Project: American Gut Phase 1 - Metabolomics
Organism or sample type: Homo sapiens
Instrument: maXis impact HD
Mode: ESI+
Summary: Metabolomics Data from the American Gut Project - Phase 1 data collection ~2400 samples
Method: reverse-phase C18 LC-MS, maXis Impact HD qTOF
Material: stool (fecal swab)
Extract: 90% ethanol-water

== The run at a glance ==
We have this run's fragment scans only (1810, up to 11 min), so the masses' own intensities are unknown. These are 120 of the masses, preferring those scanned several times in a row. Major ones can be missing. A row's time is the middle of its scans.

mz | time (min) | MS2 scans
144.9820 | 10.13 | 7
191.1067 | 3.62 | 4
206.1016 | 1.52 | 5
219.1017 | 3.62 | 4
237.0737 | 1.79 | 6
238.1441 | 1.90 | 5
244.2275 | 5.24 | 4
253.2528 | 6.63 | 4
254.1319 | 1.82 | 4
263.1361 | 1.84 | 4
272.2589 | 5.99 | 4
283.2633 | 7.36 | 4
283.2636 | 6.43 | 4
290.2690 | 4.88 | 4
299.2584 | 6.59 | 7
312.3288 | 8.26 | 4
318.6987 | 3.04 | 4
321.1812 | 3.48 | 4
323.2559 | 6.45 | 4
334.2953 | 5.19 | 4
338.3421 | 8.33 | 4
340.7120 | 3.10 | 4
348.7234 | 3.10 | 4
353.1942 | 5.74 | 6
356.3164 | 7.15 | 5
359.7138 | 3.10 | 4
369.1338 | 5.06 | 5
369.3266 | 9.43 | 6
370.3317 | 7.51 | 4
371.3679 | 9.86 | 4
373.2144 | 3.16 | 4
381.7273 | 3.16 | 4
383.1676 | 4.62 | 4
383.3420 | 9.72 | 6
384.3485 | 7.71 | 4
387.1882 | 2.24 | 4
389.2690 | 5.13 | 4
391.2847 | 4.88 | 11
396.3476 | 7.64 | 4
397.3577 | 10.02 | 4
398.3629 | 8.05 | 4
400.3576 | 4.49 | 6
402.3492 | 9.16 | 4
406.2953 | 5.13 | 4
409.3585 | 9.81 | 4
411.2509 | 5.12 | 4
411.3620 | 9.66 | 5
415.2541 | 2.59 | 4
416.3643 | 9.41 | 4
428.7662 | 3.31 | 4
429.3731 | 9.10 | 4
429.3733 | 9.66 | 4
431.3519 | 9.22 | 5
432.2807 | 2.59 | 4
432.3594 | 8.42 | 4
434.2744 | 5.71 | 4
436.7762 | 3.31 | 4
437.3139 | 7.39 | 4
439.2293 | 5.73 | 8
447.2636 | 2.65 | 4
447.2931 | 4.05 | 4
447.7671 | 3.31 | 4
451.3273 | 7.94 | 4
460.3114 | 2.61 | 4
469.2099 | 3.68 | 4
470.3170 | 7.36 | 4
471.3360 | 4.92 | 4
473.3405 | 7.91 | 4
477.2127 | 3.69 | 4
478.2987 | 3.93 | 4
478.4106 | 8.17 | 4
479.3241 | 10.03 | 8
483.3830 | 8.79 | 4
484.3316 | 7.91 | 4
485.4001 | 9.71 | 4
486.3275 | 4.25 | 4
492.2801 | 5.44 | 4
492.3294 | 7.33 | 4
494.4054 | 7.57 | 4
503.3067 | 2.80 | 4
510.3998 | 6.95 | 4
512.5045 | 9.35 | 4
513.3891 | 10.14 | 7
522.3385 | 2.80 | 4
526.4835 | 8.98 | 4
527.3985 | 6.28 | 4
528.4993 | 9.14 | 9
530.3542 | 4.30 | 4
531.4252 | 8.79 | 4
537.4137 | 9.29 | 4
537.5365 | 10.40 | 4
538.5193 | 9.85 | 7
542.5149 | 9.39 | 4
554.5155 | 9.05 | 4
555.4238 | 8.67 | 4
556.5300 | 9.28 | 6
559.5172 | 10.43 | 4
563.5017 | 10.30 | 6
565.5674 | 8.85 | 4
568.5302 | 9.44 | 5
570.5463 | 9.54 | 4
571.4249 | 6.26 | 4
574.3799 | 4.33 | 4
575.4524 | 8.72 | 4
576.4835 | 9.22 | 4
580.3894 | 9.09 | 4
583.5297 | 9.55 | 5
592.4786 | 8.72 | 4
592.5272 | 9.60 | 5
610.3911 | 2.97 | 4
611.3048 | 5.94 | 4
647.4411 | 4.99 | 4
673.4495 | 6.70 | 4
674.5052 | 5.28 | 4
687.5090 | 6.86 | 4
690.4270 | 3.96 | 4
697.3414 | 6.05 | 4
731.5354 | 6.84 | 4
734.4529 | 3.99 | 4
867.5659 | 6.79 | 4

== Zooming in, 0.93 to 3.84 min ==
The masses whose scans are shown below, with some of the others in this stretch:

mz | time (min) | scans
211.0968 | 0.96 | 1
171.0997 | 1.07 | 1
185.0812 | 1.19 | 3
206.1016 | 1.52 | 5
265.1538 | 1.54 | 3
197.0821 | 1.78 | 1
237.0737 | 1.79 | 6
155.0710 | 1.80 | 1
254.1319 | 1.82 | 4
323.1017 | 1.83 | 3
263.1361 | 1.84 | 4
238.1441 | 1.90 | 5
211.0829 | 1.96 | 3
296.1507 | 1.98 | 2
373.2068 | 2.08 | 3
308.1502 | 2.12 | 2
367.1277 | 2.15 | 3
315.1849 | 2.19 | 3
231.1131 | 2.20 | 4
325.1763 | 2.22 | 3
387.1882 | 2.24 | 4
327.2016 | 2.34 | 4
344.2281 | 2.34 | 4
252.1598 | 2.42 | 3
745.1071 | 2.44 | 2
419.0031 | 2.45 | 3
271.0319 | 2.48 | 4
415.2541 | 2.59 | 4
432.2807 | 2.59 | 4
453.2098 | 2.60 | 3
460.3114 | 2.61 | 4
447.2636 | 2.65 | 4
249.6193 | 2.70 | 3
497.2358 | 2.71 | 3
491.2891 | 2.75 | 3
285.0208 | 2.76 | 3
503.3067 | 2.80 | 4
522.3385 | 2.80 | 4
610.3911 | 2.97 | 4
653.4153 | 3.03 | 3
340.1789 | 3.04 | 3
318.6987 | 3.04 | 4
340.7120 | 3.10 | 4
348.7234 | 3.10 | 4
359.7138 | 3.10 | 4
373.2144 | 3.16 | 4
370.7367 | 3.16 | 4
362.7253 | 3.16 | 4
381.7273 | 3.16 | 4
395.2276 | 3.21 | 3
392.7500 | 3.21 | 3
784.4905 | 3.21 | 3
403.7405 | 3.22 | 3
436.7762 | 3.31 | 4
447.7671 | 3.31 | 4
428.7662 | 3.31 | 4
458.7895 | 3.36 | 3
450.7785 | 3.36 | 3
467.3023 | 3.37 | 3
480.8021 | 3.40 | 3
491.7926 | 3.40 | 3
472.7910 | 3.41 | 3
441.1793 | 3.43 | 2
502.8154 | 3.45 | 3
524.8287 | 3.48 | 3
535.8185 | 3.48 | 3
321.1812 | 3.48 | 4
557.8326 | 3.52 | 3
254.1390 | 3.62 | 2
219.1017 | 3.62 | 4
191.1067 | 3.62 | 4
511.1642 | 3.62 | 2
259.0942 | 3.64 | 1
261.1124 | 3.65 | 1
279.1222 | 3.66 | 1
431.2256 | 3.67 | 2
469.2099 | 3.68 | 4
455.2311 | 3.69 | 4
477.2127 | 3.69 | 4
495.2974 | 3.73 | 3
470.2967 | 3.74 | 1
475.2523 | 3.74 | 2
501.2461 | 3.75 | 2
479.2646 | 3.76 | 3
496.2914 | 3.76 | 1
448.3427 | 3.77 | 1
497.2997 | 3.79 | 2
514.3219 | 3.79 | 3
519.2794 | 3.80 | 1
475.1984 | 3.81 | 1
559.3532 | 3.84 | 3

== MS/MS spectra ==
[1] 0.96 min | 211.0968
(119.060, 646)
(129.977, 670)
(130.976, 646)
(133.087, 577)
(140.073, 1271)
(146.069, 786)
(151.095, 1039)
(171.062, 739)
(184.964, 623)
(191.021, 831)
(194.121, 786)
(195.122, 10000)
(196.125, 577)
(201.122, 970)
Best ion formula, uncertain: C11H15O4+. This ion alone may not settle the call. Much of the strong signal is not assigned to this ion.

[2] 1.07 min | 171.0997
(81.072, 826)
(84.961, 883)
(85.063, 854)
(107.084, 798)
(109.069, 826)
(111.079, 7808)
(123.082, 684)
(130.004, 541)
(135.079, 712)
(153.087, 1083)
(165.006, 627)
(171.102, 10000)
Mass differences fit C2H4O2 to 111.079, CH2O2 + H2O to 107.084. Formula: undetermined. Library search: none.

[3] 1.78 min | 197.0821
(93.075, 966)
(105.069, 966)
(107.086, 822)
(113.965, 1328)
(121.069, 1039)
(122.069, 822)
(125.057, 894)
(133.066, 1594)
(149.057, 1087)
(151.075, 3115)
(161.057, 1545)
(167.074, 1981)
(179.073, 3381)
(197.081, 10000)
Best ion formula, uncertain: C10H13O4+. This spectrum alone may not be enough to confirm it.

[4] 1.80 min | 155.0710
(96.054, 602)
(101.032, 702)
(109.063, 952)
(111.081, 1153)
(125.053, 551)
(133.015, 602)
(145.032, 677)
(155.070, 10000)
Best ion formula, uncertain: C8H11O3+. May be an in-source fragment.

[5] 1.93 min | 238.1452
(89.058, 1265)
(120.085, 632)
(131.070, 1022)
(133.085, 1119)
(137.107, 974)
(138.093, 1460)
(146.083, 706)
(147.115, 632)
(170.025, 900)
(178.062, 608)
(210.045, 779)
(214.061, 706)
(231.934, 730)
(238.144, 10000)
Best ion formula, uncertain: C13H20NO3+. This scan alone may not settle the call.

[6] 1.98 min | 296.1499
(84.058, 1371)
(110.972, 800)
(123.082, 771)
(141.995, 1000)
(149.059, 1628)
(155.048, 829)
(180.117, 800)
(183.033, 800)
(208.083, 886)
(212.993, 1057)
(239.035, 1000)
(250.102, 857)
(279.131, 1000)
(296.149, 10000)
Best ion formula, uncertain: C15H22NO5+. This scan alone may not settle the call.

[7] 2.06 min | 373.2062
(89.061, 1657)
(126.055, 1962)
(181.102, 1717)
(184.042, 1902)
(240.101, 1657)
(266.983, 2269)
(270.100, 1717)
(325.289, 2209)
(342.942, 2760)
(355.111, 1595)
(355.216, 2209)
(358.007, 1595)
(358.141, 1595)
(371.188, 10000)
Fragments with one fitting formula: 126.055 C6H8NO2+. Formula: undetermined. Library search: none.

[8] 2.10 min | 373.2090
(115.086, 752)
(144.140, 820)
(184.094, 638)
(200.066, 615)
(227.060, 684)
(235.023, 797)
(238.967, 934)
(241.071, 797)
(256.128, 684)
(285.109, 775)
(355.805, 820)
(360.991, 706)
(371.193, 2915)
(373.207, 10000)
Fragments with one fitting formula: 115.086 C5H11N2O+. Formula: undetermined. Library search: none.

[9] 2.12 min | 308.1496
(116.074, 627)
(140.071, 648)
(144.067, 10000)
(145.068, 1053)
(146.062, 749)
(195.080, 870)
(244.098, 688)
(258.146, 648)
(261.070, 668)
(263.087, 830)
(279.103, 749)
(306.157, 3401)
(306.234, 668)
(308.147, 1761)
Fragments with one fitting formula: 140.071 C7H10NO2+. Formula: undetermined. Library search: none.

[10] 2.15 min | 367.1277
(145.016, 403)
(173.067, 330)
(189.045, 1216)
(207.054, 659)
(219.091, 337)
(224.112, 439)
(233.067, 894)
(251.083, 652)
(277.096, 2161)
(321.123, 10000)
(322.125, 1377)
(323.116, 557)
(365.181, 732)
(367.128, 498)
Best ion formula, uncertain: C18H18F3N2O3+. This scan alone may not settle the call.

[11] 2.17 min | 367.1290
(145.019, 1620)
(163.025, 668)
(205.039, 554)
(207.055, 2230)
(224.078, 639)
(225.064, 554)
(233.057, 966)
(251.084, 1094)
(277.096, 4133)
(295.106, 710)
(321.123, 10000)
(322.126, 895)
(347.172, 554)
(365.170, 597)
Likely formula C20H18N2O5 ([M+H]+, ion C20H19N2O5+). Estimated probability 0.78.
Peak assignments: 207.055 C13H7N2O+ | 277.096 C17H13N2O2+ | 321.123 C19H17N2O3+

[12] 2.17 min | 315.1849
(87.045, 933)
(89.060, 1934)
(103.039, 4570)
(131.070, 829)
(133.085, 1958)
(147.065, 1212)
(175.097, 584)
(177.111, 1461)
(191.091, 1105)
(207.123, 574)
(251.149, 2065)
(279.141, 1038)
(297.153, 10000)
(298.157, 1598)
Likely magnesium adduct ion: MgC15H31O3S+. Estimated probability 0.50.

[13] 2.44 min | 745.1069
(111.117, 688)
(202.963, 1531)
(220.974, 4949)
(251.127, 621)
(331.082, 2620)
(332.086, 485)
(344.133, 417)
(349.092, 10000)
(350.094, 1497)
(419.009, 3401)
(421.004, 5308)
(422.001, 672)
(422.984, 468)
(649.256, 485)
Mass differences fit C12H20O10 to 421.004. Fragments with one fitting formula: 111.117 C8H15+. Formula: undetermined. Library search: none.

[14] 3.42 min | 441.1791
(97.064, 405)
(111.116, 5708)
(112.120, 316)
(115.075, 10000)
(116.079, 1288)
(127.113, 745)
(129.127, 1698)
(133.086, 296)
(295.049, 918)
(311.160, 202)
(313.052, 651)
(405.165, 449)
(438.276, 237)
Fragments with one fitting formula: 127.113 C8H15O+, 111.116 C8H15+. Formula: undetermined. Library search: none.

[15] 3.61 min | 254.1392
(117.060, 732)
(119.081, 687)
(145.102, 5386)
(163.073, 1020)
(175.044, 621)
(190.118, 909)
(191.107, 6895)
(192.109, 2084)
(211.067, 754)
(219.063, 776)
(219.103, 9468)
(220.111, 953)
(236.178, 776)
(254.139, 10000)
The ion is C13H20NO4+. This scan alone may not settle the call.

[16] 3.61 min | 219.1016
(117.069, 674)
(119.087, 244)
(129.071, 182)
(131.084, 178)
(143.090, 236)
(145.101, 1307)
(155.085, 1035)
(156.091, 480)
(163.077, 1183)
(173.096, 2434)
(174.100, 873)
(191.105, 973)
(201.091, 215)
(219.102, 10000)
The ion is C13H15O3+. This scan alone may not settle the call. Estimated probability 0.98.
Ranked candidates for C13H16O4 [M+H-H2O]+: 0.23 Ibuprofen carboxy acid, CC(Cc1ccc(C(C)C(=O)O)cc1)C(=O)O | 0.77 not listed
Peak assignments: 129.071 C10H9+ | 145.101 C11H13+ | 155.085 C12H11+ | 173.096 C12H13O+ | 201.091 C13H13O2+ | 219.102 C13H15O3+ precursor

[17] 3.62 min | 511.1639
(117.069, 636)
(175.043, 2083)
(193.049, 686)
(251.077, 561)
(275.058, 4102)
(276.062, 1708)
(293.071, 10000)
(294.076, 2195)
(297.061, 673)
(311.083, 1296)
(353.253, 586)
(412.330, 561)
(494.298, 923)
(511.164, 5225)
Tentative formulas, best first: C25H27N4O6S+, score 0.46. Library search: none.

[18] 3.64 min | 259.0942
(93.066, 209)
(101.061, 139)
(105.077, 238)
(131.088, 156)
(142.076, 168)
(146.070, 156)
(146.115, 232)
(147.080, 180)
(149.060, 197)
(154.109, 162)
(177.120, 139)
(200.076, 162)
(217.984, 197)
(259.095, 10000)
Best ion formula, uncertain: C13H16NaO4+. This ion alone may not settle the call.

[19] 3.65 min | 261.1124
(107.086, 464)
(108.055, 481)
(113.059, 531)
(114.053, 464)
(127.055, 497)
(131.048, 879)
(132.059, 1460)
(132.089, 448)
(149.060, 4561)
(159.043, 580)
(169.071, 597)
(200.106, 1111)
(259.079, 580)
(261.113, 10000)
Best ion formula, uncertain: C15H17O4+.

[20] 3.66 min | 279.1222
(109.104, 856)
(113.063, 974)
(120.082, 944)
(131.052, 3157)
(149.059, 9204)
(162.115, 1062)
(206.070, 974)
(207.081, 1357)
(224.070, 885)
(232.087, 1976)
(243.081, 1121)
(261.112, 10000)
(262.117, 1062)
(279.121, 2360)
The ion is C15H19O5+.

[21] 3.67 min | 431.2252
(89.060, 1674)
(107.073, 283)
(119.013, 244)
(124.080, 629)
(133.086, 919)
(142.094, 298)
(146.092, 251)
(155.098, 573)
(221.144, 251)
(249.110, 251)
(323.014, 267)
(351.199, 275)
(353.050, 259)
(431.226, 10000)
Best ion formula, uncertain: C19H36NaO9+. This ion alone may not settle the call.

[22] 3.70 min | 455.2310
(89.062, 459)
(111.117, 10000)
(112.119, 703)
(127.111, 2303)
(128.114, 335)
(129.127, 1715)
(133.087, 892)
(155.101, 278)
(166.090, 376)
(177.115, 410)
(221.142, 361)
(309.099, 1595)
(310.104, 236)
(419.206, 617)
Fragments with one fitting formula: 133.087 C6H13O3+, 111.117 C8H15+. Formula: undetermined. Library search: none.

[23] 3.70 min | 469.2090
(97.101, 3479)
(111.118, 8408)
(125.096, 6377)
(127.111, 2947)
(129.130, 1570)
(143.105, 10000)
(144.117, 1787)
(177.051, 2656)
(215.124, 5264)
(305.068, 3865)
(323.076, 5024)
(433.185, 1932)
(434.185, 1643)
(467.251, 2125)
Fragments with one fitting formula: 111.118 C8H15+, 97.101 C7H13+. Formula: undetermined. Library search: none.

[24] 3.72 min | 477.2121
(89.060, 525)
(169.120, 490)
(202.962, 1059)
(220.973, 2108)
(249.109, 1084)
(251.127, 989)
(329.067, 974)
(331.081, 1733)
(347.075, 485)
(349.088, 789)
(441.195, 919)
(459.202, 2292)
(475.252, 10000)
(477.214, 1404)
Best ion formula, uncertain: C26H29N4O5+. This scan alone may not settle the call. Much of the strong signal is not assigned to this ion.

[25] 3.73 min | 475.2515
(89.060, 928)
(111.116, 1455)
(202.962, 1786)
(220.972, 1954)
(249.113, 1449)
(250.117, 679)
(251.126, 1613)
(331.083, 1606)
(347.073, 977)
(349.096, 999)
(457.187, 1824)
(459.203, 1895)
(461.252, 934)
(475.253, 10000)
Best ion formula, uncertain: C21H40NaO10+. This ion alone may not settle the call.

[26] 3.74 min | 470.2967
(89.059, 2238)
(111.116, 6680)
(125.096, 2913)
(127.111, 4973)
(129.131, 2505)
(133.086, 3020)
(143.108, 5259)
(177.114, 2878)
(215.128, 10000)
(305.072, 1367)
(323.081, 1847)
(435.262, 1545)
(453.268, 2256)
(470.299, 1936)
Best ion formula, uncertain: C21H44NO10+. This scan alone may not settle the call. Estimated probability 0.89.
Peak assignments: 89.059 C4H9O2+ | 111.116 C8H15+ | 125.096 C8H13O+ | 127.111 C8H15O+ | 133.086 C6H13O3+ | 143.108 C8H15O2+ | 177.114 C11H15NO+• | 215.128 C11H19O4+ | 453.268 C21H41O10+ | 470.299 C21H44NO10+ precursor

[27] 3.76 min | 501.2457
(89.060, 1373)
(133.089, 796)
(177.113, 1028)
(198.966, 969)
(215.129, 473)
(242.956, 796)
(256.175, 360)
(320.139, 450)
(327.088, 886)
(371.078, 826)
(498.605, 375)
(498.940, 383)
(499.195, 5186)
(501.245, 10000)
The ion is C26H38NaO8+. This ion alone may not settle the call.

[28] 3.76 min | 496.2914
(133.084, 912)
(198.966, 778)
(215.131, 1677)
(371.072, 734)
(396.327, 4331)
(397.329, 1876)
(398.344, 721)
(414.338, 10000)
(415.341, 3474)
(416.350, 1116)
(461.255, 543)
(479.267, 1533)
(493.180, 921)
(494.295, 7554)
Best ion formula, uncertain: C26H42NO8+. This ion alone may not settle the call. Much of the strong signal is not assigned to this ion.

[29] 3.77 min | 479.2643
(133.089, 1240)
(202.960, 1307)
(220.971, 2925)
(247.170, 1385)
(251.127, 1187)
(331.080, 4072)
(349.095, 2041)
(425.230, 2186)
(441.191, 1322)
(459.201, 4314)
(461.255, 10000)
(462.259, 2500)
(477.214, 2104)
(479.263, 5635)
Best ion formula, uncertain: C26H39O8+. This scan alone may not settle the call.

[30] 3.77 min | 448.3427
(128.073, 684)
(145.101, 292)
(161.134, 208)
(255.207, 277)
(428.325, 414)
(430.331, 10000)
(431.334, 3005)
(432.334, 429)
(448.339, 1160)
Best ion formula, uncertain: C27H46NO4+. This scan alone may not settle the call. Estimated probability 0.89.
Peak assignments: 430.331 C27H44NO3+ | 448.339 C27H46NO4+ precursor

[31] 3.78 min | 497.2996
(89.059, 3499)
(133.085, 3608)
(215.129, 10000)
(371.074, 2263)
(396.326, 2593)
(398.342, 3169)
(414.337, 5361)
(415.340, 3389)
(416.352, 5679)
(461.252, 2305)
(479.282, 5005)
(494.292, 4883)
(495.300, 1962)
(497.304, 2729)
Fragments with one fitting formula: 89.059 C4H9O2+. Possible markers: 89.059 (polyethylene glycol unit). Formula: undetermined. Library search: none.

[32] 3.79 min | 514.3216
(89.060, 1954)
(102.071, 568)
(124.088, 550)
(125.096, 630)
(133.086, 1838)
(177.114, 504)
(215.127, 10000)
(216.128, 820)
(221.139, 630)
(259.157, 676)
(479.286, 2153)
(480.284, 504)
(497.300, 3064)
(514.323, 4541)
Likely formula C23H44O11 ([M+NH4]+, ion C23H48NO11+). Estimated probability 0.90.
Ranked candidates for C23H44O11 [M+NH4]+: 0.20 O=C(O)CCCCCCCC(=O)OCCOCCOCCOCCOCCOCCOCCO (in silico) | 0.80 not listed
Peak assignments: 89.060 C4H9O2+ | 125.096 C8H13O+ | 133.086 C6H13O3+ | 215.127 C11H19O4+ | 221.139 C10H21O5+ | 479.286 C23H43O10+ | 514.323 C23H48NO11+ precursor

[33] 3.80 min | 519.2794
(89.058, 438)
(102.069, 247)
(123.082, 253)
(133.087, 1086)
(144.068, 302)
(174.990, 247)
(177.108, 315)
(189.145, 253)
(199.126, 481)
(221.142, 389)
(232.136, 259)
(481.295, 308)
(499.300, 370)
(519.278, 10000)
Appears at about the same time as scan 32, and together they fit one molecule, C23H44O11, as [M+NH4]+ there and [M+Na]+ here. Without that clue: Best ion formula, uncertain: C25H43O11+. This scan alone may not settle the call.

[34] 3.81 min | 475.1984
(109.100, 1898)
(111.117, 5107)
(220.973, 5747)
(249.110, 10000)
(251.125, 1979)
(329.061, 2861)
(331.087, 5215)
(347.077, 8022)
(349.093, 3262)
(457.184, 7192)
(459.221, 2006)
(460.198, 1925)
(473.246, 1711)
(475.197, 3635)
Fragments with one fitting formula: 111.117 C8H15+. Formula: undetermined. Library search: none.

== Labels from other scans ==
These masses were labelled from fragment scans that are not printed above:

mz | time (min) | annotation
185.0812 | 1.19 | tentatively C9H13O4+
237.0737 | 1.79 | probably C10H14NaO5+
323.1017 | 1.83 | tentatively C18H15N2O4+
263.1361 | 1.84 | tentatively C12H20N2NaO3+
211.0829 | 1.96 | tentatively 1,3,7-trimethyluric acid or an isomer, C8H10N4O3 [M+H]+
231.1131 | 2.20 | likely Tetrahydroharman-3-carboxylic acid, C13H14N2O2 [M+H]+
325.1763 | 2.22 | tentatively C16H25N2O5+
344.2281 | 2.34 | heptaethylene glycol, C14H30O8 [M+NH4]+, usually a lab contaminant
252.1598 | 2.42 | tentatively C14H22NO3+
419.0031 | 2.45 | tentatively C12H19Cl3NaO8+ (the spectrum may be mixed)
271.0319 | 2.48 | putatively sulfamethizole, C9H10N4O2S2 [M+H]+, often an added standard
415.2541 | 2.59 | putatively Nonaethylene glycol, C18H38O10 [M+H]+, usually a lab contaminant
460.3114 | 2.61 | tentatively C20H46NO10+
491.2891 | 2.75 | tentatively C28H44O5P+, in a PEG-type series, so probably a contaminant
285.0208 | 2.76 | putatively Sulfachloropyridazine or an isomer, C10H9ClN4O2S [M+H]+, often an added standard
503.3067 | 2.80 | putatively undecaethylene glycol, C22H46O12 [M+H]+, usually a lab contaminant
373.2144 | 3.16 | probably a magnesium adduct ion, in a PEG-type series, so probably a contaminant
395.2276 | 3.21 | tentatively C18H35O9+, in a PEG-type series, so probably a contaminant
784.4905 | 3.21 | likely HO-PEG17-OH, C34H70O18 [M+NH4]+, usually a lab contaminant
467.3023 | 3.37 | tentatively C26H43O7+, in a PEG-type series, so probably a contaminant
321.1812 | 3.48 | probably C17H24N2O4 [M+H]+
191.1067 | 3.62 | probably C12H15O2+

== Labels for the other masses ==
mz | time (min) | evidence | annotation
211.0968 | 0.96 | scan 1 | tentatively C11H15O4+ (the spectrum may be mixed)
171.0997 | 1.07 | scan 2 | unassigned
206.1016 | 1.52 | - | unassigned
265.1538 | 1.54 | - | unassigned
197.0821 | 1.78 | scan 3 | tentatively C10H13O4+
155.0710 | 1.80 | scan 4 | tentatively C8H11O3+
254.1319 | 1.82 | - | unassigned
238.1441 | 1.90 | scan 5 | tentatively C13H20NO3+
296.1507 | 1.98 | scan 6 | tentatively C15H22NO5+
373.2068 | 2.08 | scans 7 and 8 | unassigned
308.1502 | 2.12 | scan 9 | unassigned
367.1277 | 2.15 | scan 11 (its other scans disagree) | probably C20H18N2O5 [M+H]+
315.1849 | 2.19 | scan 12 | probably a magnesium adduct ion, in a PEG-type series, so probably a contaminant
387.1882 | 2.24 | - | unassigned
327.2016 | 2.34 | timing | probably [M+H]+ of the molecule that gives 344.2281 (heptaethylene glycol), usually a lab contaminant
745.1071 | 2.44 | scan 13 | unassigned
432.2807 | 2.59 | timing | probably [M+NH4]+ of the molecule that gives 415.2541 (putatively Nonaethylene glycol), usually a lab contaminant
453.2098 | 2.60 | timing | probably [M+K]+ of the molecule that gives 415.2541 (putatively Nonaethylene glycol), usually a lab contaminant
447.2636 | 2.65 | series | probably a PEG-type polymer or detergent, in a series 44.026 Da apart in neutral mass
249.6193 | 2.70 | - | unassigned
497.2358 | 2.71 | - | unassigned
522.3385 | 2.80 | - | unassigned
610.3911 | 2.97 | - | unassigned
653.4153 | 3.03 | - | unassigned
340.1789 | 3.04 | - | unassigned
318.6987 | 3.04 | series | probably a PEG-type polymer or detergent, in a series 44.026 Da apart in neutral mass
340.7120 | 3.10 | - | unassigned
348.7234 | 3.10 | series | probably a PEG-type polymer or detergent, in a series 44.026 Da apart in neutral mass
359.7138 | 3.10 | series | probably a PEG-type polymer or detergent, in a series 44.026 Da apart in neutral mass
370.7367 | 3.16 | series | probably a PEG-type polymer or detergent, in a series 44.026 Da apart in neutral mass
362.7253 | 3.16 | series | probably a PEG-type polymer or detergent, in a series 44.026 Da apart in neutral mass
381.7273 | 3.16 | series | probably a PEG-type polymer or detergent, in a series 44.026 Da apart in neutral mass
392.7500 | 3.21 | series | probably a PEG-type polymer or detergent, in a series 44.026 Da apart in neutral mass
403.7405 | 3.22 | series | probably a PEG-type polymer or detergent, in a series 44.026 Da apart in neutral mass
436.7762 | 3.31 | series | probably a PEG-type polymer or detergent, in a series 44.026 Da apart in neutral mass
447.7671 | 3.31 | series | probably a PEG-type polymer or detergent, in a series 44.026 Da apart in neutral mass
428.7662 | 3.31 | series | probably a PEG-type polymer or detergent, in a series 44.026 Da apart in neutral mass
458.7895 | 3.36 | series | probably a PEG-type polymer or detergent, in a series 44.026 Da apart in neutral mass
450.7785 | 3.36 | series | probably a PEG-type polymer or detergent, in a series 44.026 Da apart in neutral mass
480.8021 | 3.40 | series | probably a PEG-type polymer or detergent, in a series 44.026 Da apart in neutral mass
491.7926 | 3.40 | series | probably a PEG-type polymer or detergent, in a series 44.026 Da apart in neutral mass
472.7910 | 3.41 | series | probably a PEG-type polymer or detergent, in a series 44.026 Da apart in neutral mass
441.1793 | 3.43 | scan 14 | unassigned
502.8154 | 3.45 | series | probably a PEG-type polymer or detergent, in a series 44.026 Da apart in neutral mass
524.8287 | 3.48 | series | probably a PEG-type polymer or detergent, in a series 44.026 Da apart in neutral mass
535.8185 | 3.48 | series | probably a PEG-type polymer or detergent, in a series 44.026 Da apart in neutral mass
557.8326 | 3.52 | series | probably a PEG-type polymer or detergent, in a series 44.026 Da apart in neutral mass
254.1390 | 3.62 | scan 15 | probably C13H20NO4+
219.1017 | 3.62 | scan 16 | probably C13H15O3+
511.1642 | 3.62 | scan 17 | unassigned
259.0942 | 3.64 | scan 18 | tentatively C13H16NaO4+
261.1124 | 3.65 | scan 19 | tentatively C15H17O4+
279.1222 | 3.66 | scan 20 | probably C15H19O5+
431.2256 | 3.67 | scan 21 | tentatively C19H36NaO9+
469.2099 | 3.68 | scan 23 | unassigned
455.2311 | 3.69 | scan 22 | unassigned
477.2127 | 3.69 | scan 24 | tentatively C26H29N4O5+ (the spectrum may be mixed)
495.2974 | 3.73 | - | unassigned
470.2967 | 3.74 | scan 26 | tentatively C21H44NO10+
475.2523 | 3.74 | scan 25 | tentatively C21H40NaO10+
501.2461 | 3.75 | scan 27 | probably C26H38NaO8+
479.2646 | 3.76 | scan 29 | tentatively C26H39O8+
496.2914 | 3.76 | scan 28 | tentatively C26H42NO8+ (the spectrum may be mixed)
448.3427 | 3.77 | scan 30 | tentatively C27H46NO4+
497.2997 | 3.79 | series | probably a PEG-type polymer or detergent, in a series 44.026 Da apart in neutral mass
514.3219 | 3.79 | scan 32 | probably C23H44O11 [M+NH4]+
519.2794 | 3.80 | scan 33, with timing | tentatively C25H43O11+, though it may just be [M+Na]+ of the molecule that gives 514.3219 (C23H44O11)
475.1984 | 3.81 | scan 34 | unassigned
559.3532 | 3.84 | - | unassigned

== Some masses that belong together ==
- At 2.34 min, 2 masses probably come from one molecule, heptaethylene glycol (C14H30O8), usually a lab contaminant: 344.2281 [M+NH4]+ and 327.2016 [M+H]+.
- At 2.59 min, 3 masses probably come from one molecule, putatively Nonaethylene glycol (C18H38O10), usually a lab contaminant: 415.2541 [M+H]+, 432.2807 [M+NH4]+ and 453.2098 [M+K]+.